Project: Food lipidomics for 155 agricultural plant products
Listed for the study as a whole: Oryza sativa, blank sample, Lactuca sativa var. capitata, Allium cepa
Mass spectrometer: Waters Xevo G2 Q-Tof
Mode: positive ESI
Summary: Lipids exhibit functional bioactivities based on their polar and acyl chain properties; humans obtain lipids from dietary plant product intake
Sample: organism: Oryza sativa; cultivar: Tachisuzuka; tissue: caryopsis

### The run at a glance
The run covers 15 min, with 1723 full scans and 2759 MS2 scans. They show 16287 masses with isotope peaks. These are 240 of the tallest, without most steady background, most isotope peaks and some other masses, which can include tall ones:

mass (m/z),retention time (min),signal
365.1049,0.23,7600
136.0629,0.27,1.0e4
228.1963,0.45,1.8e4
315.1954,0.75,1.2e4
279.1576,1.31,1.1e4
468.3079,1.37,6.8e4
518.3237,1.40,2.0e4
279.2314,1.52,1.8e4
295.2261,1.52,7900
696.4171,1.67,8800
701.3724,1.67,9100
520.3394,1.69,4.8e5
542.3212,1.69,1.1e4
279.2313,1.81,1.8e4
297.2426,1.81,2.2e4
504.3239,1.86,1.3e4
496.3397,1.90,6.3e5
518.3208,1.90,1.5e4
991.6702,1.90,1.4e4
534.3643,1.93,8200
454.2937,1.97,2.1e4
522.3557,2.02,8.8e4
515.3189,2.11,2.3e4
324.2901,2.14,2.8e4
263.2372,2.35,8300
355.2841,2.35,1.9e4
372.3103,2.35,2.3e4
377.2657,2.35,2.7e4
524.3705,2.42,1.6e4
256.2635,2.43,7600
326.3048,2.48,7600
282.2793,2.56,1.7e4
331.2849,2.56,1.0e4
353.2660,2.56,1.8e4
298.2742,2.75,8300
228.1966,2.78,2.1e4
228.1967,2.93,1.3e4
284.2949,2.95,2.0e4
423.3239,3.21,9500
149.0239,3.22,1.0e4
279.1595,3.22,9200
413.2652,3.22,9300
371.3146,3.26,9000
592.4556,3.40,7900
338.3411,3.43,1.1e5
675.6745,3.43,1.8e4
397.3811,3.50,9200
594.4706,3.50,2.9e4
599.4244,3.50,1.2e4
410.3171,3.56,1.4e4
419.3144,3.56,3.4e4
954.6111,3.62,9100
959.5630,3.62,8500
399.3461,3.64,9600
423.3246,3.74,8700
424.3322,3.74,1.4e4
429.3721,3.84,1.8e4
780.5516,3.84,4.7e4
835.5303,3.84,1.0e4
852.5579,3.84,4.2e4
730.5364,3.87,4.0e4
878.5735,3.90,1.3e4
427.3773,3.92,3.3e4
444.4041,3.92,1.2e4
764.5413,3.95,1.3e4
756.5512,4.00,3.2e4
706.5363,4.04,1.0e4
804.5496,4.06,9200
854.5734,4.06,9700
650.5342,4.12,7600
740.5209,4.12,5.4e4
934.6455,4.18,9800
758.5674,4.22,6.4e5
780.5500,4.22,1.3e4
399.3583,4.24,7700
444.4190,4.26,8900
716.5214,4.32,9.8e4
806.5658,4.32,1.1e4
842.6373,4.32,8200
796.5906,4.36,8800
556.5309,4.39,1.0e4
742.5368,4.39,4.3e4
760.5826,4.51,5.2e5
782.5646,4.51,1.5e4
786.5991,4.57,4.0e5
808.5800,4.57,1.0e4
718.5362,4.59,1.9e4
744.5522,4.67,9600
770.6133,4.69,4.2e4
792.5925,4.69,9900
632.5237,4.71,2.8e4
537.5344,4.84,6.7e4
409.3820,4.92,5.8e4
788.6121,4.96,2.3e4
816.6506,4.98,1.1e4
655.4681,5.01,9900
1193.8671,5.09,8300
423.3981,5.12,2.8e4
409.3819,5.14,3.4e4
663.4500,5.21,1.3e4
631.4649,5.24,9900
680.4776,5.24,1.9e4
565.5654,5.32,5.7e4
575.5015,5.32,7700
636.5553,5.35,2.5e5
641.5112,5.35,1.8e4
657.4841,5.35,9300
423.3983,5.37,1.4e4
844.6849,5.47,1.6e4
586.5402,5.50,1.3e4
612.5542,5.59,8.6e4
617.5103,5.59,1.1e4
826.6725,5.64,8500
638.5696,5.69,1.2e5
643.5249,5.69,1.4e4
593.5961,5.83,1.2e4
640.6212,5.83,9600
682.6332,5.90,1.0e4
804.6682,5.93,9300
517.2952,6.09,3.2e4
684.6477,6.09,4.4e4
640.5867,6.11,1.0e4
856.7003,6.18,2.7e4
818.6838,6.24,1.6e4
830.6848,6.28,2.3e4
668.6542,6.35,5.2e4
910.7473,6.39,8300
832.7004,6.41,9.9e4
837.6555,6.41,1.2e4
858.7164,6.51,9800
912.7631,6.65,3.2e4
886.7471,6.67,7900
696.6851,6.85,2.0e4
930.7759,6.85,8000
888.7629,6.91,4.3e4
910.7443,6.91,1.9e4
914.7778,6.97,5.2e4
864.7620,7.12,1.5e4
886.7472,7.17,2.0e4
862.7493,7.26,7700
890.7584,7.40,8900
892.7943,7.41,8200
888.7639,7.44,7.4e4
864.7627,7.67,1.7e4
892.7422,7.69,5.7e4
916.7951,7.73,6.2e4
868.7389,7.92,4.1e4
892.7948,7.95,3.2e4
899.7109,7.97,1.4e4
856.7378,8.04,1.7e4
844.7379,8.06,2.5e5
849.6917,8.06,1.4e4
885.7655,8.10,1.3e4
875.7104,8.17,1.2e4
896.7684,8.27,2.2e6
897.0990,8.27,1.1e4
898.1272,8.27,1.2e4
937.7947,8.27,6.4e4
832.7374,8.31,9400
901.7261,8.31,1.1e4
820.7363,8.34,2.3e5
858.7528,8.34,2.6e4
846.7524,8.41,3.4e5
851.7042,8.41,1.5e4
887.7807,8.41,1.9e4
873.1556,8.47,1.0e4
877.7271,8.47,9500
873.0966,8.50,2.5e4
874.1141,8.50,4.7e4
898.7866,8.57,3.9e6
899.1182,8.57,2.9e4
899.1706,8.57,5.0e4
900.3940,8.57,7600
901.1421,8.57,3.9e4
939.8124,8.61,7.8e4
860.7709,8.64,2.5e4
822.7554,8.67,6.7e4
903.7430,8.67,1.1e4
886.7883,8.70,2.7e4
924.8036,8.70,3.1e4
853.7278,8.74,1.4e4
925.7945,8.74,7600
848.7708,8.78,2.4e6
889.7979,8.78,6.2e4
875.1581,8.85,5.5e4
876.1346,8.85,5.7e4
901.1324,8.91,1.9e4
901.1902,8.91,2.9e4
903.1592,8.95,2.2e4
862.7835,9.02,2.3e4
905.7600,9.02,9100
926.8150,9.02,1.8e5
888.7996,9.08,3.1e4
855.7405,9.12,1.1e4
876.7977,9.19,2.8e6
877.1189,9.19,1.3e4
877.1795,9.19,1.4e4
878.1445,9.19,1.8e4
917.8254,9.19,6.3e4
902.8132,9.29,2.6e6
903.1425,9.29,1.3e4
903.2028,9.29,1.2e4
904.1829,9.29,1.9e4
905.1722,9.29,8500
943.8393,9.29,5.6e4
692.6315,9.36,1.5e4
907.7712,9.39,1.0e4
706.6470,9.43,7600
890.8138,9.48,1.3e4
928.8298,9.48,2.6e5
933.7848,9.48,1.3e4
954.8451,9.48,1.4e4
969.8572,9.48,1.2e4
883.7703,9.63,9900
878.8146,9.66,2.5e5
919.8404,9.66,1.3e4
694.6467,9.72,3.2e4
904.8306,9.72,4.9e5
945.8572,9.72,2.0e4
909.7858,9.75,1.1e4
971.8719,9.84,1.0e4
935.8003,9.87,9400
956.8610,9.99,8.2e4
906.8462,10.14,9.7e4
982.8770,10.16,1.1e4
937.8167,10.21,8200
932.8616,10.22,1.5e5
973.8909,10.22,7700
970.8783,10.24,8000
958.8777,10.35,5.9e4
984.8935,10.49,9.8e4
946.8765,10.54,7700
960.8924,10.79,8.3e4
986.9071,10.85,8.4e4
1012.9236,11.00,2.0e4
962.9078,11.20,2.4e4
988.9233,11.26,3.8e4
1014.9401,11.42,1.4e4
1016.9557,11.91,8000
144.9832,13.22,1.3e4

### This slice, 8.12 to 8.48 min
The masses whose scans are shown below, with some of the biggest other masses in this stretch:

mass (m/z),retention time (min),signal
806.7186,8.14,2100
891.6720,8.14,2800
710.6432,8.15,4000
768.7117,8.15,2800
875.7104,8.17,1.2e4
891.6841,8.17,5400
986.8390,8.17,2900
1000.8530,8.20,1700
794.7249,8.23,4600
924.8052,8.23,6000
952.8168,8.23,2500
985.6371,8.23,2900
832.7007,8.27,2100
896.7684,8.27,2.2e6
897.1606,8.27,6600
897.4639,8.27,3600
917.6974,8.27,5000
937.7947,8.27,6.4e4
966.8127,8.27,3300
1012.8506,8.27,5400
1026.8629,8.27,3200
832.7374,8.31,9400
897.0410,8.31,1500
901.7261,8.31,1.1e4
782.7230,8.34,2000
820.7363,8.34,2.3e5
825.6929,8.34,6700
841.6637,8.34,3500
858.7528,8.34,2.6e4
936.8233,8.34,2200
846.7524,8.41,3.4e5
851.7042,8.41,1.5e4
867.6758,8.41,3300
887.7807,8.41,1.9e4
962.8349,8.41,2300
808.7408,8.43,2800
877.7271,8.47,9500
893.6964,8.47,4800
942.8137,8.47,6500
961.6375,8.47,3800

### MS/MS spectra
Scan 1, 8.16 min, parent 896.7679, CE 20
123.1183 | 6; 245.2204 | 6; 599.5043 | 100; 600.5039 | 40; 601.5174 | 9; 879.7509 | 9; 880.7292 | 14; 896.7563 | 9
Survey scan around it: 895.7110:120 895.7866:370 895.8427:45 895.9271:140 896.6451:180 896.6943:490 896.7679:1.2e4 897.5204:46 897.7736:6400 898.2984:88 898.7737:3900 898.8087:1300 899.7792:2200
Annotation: Level 3: TG 54:6 | C57H98O6 | [M+NH4]+.
Assigned peaks:
599.5043 C39H67O4+
601.5174 C39H69O4+

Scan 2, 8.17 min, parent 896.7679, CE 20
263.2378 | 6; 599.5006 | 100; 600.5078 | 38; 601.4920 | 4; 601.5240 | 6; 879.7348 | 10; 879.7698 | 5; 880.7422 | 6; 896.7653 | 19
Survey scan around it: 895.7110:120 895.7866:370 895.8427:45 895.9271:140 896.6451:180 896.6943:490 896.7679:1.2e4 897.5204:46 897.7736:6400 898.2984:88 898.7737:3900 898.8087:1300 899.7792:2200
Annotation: [M+NH4]+ of TG 54:6, C57H98O6 (rule-based lipid annotation).
Assigned peaks:
263.2378 C18H31O+
599.5006 C39H67O4+
600.5078 C39H68O4+•
880.7422 C56H98NO6+ loss of CH4
896.7653 C57H102NO6+ precursor

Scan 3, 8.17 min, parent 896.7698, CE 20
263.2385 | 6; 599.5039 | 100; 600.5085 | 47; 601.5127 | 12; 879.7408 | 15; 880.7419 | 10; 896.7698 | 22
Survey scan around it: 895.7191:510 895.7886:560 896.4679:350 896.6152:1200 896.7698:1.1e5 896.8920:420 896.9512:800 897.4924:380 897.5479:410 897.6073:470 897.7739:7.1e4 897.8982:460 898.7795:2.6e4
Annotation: [M+NH4]+ of TG 54:6, C57H98O6 (rule-based lipid annotation).
Assigned peaks:
263.2385 C18H31O+
599.5039 C39H67O4+
879.7408 C57H99O6+ loss of NH3
880.7419 C56H98NO6+ loss of CH4
896.7698 C57H102NO6+ precursor

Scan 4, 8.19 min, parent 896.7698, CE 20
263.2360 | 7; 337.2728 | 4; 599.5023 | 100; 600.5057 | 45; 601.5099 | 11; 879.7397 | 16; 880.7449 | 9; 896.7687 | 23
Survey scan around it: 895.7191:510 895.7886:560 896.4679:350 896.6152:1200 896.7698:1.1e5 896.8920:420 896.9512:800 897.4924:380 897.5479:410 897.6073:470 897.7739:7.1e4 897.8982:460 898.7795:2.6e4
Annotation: [M+NH4]+ of TG 54:6, C57H98O6 (rule-based lipid annotation).
Assigned peaks:
263.2360 C18H31O+
337.2728 C21H37O3+
599.5023 C39H67O4+
879.7397 C57H99O6+ loss of NH3
896.7687 C57H102NO6+ precursor

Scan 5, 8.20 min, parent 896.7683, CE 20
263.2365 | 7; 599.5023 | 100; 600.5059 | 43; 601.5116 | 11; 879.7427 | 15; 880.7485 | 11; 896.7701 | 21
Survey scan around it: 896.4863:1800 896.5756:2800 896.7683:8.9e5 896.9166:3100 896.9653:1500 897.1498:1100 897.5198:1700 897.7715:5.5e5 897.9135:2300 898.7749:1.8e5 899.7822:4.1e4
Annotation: Level 3: TG 54:6 | C57H98O6 | [M+NH4]+.
Assigned peaks:
263.2365 C18H31O+
599.5023 C39H67O4+
879.7427 C57H99O6+ loss of NH3
880.7485 C57H100O6+•
896.7701 C57H102NO6+ precursor

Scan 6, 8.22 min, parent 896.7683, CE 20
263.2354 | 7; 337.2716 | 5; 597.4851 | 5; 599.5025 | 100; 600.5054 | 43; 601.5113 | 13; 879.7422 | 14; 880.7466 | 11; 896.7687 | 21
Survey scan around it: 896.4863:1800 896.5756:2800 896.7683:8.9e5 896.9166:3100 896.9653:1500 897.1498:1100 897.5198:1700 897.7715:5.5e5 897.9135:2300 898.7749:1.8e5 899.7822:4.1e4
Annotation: [M+NH4]+ of TG 54:6, C57H98O6 (rule-based lipid annotation).
Assigned peaks:
263.2354 C18H31O+
597.4851 C39H65O4+
599.5025 C39H67O4+
879.7422 C57H99O6+ loss of NH3
880.7466 C57H100O6+•
896.7687 C57H102NO6+ precursor

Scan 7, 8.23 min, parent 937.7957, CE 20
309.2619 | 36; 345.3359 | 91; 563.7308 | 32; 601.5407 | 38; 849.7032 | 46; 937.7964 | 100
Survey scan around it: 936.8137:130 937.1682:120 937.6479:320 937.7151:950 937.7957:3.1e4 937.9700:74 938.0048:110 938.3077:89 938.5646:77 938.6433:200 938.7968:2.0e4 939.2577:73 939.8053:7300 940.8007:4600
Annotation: The ion is C59H105N2O6+. Another ion of the same compound would help confirm this. Estimated probability 0.98.
Assigned peaks:
345.3359 C21H45O3+
601.5407 C36H73O6+
849.7032 C54H93N2O5+ loss of C5H12O
937.7964 C59H105N2O6+ precursor

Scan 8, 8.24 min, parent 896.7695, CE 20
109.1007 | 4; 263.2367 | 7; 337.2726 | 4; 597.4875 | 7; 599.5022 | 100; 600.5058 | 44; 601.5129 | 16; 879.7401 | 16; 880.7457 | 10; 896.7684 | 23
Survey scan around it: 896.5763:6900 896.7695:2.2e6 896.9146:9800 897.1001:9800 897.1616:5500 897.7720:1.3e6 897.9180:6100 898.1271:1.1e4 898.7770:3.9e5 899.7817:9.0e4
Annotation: Lipid: TG 54:6 (C57H98O6, [M+NH4]+).
Assigned peaks:
109.1007 C8H13+
263.2367 C18H31O+
337.2726 C21H37O3+
597.4875 C39H65O4+
599.5022 C39H67O4+
879.7401 C57H99O6+ loss of NH3
896.7684 C57H102NO6+ precursor

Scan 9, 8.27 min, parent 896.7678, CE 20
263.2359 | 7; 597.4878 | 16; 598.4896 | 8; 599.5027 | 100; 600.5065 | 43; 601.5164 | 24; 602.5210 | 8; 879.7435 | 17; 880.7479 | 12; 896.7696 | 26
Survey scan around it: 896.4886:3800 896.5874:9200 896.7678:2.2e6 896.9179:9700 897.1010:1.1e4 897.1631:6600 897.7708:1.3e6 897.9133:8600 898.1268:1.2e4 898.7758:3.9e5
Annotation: Lipid: TG 54:6 (C57H98O6, [M+NH4]+).
Assigned peaks:
263.2359 C18H31O+
597.4878 C39H65O4+
599.5027 C39H67O4+
601.5164 C39H69O4+
879.7435 C57H99O6+ loss of NH3
880.7479 C57H100O6+•
896.7696 C57H102NO6+ precursor

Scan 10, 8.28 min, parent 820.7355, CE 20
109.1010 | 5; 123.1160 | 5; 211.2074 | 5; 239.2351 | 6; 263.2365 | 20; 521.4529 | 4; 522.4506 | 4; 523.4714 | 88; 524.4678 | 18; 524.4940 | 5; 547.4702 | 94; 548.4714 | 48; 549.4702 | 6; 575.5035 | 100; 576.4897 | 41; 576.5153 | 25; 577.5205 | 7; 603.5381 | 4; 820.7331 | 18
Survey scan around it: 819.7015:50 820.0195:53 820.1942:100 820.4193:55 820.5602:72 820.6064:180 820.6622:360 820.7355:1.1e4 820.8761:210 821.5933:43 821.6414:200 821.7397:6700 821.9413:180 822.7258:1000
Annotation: triacylglycerol; TG 48:2; C51H94O6; [M+NH4]+.
Assigned peaks:
109.1010 C8H13+
123.1160 C9H15+
263.2365 C18H31O+
522.4506 C32H60NO4+
523.4714 C33H63O4+
524.4678 C32H62NO4+
547.4702 C35H63O4+
575.5035 C37H67O4+
603.5381 C39H71O4+
820.7331 C51H98NO6+ precursor

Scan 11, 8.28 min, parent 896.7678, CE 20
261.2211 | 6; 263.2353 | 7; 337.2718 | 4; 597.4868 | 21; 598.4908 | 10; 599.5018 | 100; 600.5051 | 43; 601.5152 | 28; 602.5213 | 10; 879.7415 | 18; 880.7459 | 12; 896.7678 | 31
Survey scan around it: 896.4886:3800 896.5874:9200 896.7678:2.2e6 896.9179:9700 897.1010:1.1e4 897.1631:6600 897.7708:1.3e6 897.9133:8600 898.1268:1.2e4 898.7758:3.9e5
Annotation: Level 3: TG 54:6 | C57H98O6 | [M+NH4]+.
Assigned peaks:
261.2211 C18H29O+
337.2718 C21H37O3+
597.4868 C39H65O4+
599.5018 C39H67O4+
879.7415 C57H99O6+ loss of NH3
896.7678 C57H102NO6+ precursor

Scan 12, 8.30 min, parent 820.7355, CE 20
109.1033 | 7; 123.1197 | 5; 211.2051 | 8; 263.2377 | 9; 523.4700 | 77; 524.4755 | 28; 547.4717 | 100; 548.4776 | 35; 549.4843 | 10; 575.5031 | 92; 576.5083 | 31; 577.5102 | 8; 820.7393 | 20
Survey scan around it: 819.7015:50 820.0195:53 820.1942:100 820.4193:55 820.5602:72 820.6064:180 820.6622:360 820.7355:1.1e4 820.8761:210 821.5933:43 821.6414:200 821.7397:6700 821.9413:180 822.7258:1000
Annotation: Lipid: TG 48:2 (C51H94O6, [M+NH4]+).
Assigned peaks:
211.2051 C14H27O+
263.2377 C18H31O+
523.4700 C33H63O4+
547.4717 C35H63O4+
575.5031 C37H67O4+
820.7393 C51H98NO6+ precursor

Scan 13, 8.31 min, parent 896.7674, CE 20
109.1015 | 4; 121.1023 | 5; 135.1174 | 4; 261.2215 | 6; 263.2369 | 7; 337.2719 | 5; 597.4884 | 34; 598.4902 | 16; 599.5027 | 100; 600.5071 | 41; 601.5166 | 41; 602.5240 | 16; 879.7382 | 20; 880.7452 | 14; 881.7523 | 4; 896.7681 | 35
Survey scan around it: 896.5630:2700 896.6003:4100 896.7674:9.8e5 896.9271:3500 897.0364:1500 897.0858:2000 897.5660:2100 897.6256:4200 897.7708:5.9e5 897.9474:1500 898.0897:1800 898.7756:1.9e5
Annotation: Lipid: TG 54:6 (C57H98O6, [M+NH4]+).
Assigned peaks:
109.1015 C8H13+
135.1174 C10H15+
261.2215 C18H29O+
263.2369 C18H31O+
337.2719 C21H37O3+
597.4884 C39H65O4+
599.5027 C39H67O4+
601.5166 C39H69O4+
602.5240 C39H70O4+•
896.7681 C57H102NO6+ precursor

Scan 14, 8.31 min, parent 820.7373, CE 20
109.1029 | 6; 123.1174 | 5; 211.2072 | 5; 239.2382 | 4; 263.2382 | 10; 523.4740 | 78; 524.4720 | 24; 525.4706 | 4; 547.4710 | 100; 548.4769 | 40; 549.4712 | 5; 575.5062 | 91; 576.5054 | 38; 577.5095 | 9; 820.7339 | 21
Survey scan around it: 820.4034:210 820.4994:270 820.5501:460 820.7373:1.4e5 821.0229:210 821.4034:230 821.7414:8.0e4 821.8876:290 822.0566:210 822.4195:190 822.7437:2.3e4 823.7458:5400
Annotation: Level 3: TG 48:2 | C51H94O6 | [M+NH4]+.
Assigned peaks:
123.1174 C9H15+
239.2382 C16H31O+
263.2382 C18H31O+
523.4740 C33H63O4+
547.4710 C35H63O4+
575.5062 C37H67O4+
820.7339 C51H98NO6+ precursor

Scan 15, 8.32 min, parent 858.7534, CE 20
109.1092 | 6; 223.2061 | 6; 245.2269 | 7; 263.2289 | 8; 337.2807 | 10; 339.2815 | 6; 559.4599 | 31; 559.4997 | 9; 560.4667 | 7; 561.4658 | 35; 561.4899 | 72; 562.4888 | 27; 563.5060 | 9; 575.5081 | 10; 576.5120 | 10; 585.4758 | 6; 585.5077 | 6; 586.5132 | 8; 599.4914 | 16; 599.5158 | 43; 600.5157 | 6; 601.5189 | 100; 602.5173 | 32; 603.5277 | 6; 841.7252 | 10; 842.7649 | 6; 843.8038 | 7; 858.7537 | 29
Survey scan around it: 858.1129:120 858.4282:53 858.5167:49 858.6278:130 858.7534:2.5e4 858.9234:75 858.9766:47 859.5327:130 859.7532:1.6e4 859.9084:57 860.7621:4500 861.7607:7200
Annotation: The ion is C54H100NO6+. Estimated probability 0.95.
Assigned peaks:
223.2061 C15H27O+
245.2269 C18H29+
559.4599 C35H61NO4+•
560.4667 C35H62NO4+
561.4899 C36H65O4+
563.5060 C36H67O4+
576.5120 C37H68O4+•
585.5077 C35H69O6+
599.4914 C38H65NO4+•
601.5189 C39H69O4+
602.5173 C38H68NO4+
841.7252 C54H97O6+ loss of NH3
858.7537 C54H100NO6+ precursor

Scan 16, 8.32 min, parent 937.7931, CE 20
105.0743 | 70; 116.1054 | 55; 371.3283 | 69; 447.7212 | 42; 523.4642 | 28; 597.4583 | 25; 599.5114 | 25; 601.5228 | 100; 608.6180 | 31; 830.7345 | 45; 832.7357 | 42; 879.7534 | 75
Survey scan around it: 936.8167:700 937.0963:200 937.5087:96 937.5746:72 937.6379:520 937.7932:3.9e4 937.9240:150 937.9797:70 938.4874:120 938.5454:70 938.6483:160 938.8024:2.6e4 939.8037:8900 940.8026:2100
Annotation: The ion is C59H105N2O6+. Another ion of the same compound would help confirm this. Estimated probability 0.96.
Assigned peaks:
371.3283 C21H43N2O3+
523.4642 C35H59N2O+
832.7357 C52H98NO6+
879.7534 C56H99N2O5+ loss of C3H6O

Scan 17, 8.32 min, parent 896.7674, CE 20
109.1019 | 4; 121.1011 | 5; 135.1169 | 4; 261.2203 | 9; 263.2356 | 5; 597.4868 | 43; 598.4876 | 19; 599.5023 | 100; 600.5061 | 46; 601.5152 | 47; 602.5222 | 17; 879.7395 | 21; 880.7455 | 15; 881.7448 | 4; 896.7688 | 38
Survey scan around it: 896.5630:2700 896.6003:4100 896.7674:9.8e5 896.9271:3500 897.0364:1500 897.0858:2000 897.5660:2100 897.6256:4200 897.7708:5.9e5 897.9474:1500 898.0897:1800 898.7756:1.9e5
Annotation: [M+NH4]+ of TG 54:6, C57H98O6 (rule-based lipid annotation). Sum composition; the individual chains are not resolved.
Assigned peaks:
109.1019 C8H13+
121.1011 C9H13+
135.1169 C10H15+
261.2203 C18H29O+
263.2356 C18H31O+
597.4868 C39H65O4+
599.5023 C39H67O4+
879.7395 C57H99O6+ loss of NH3
896.7688 C57H102NO6+ precursor

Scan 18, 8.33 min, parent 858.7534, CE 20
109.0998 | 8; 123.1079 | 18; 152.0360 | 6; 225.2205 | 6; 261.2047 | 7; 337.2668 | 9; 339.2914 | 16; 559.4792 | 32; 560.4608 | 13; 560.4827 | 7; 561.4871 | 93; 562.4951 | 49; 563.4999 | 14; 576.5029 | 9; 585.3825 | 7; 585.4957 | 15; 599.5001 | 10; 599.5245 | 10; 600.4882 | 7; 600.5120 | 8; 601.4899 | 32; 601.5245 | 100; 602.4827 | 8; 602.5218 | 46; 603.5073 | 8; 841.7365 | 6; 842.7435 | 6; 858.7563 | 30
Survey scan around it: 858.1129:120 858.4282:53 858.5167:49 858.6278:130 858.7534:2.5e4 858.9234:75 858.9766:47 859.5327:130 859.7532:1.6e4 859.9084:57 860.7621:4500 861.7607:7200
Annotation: The ion is C54H100NO6+. Estimated probability 0.95.
Assigned peaks:
225.2205 C15H29O+
261.2047 C14H29O4+
561.4871 C36H65O4+
562.4951 C36H66O4+•
599.5001 C39H67O4+
599.5245 C36H71O6+
858.7563 C54H100NO6+ precursor

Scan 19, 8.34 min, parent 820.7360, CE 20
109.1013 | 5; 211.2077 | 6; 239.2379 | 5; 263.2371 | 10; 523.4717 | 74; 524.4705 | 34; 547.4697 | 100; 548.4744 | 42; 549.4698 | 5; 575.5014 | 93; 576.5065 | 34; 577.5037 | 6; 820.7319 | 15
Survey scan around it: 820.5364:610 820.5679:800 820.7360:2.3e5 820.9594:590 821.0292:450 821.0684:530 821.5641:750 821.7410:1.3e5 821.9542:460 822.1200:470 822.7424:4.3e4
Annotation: The ion is C51H98NO6+. Estimated probability 1.00.
Assigned peaks:
109.1013 C8H13+
239.2379 C16H31O+
263.2371 C18H31O+
523.4717 C33H63O4+
524.4705 C32H62NO4+
547.4697 C35H63O4+
575.5014 C37H67O4+
820.7319 C51H98NO6+ precursor

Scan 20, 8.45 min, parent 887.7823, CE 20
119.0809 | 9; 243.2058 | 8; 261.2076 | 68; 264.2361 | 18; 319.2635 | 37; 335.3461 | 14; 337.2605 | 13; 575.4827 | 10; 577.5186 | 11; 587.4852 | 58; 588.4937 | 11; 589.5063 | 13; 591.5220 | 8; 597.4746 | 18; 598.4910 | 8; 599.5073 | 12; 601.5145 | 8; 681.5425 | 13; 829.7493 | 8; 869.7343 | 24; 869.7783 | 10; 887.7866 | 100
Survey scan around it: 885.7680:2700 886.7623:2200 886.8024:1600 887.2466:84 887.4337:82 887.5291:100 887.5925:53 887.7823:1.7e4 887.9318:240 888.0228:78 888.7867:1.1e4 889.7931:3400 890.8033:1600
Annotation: The ion is C55H103N2O6+. Another ion of the same compound would help confirm this. Estimated probability 0.93.
Assigned peaks:
119.0809 C4H11N2O2+
243.2058 C13H27N2O2+
261.2076 C14H29O4+
319.2635 C21H35O2+
589.5063 C37H67NO4+•
591.5220 C37H69NO4+•
601.5145 C34H69N2O6+
829.7493 C53H99NO5+•
887.7866 C55H103N2O6+ precursor

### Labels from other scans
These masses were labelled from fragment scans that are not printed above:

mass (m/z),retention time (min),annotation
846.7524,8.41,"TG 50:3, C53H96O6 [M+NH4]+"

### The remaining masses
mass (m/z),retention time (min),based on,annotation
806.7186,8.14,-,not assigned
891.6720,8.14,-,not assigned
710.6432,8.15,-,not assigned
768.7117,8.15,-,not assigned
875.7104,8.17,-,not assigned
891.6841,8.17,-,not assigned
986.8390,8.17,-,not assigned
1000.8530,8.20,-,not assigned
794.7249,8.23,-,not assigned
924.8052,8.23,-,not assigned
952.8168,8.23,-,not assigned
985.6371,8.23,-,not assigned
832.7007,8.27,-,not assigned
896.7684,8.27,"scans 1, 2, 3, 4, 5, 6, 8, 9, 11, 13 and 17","TG 54:6, C57H98O6 [M+NH4]+"
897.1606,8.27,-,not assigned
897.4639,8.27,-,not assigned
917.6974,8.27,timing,probably [M+K]+ of the molecule that gives 896.7684 (TG 54:6)
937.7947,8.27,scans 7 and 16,probably C59H105N2O6+
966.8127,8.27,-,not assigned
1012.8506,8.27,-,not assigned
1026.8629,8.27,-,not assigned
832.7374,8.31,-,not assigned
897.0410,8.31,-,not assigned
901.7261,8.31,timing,probably [M+Na]+ of the molecule that gives 896.7684 (TG 54:6)
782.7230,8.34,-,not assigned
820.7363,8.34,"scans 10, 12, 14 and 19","TG 48:2, C51H94O6 [M+NH4]+"
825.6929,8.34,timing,probably [M+Na]+ of the molecule that gives 820.7363 (TG 48:2)
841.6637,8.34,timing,probably [M+K]+ of the molecule that gives 820.7363 (TG 48:2)
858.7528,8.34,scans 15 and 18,C54H100NO6+
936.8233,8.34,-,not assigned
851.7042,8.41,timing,probably [M+Na]+ of the molecule that gives 846.7524 (TG 50:3)
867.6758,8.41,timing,probably [M+K]+ of the molecule that gives 846.7524 (TG 50:3)
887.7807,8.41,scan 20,probably C55H103N2O6+
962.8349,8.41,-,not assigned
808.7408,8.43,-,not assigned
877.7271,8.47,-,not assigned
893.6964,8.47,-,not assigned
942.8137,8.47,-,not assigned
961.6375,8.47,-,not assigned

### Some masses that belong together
- At 8.27 min, 3 masses probably come from one molecule, TG 54:6 (C57H98O6): 896.7684 [M+NH4]+, 901.7261 [M+Na]+ and 917.6974 [M+K]+.
- At 8.34 min, 3 masses probably come from one molecule, TG 48:2 (C51H94O6): 820.7363 [M+NH4]+, 825.6929 [M+Na]+ and 841.6637 [M+K]+.
- At 8.41 min, 3 masses probably come from one molecule, TG 50:3 (C53H96O6): 846.7524 [M+NH4]+, 851.7042 [M+Na]+ and 867.6758 [M+K]+.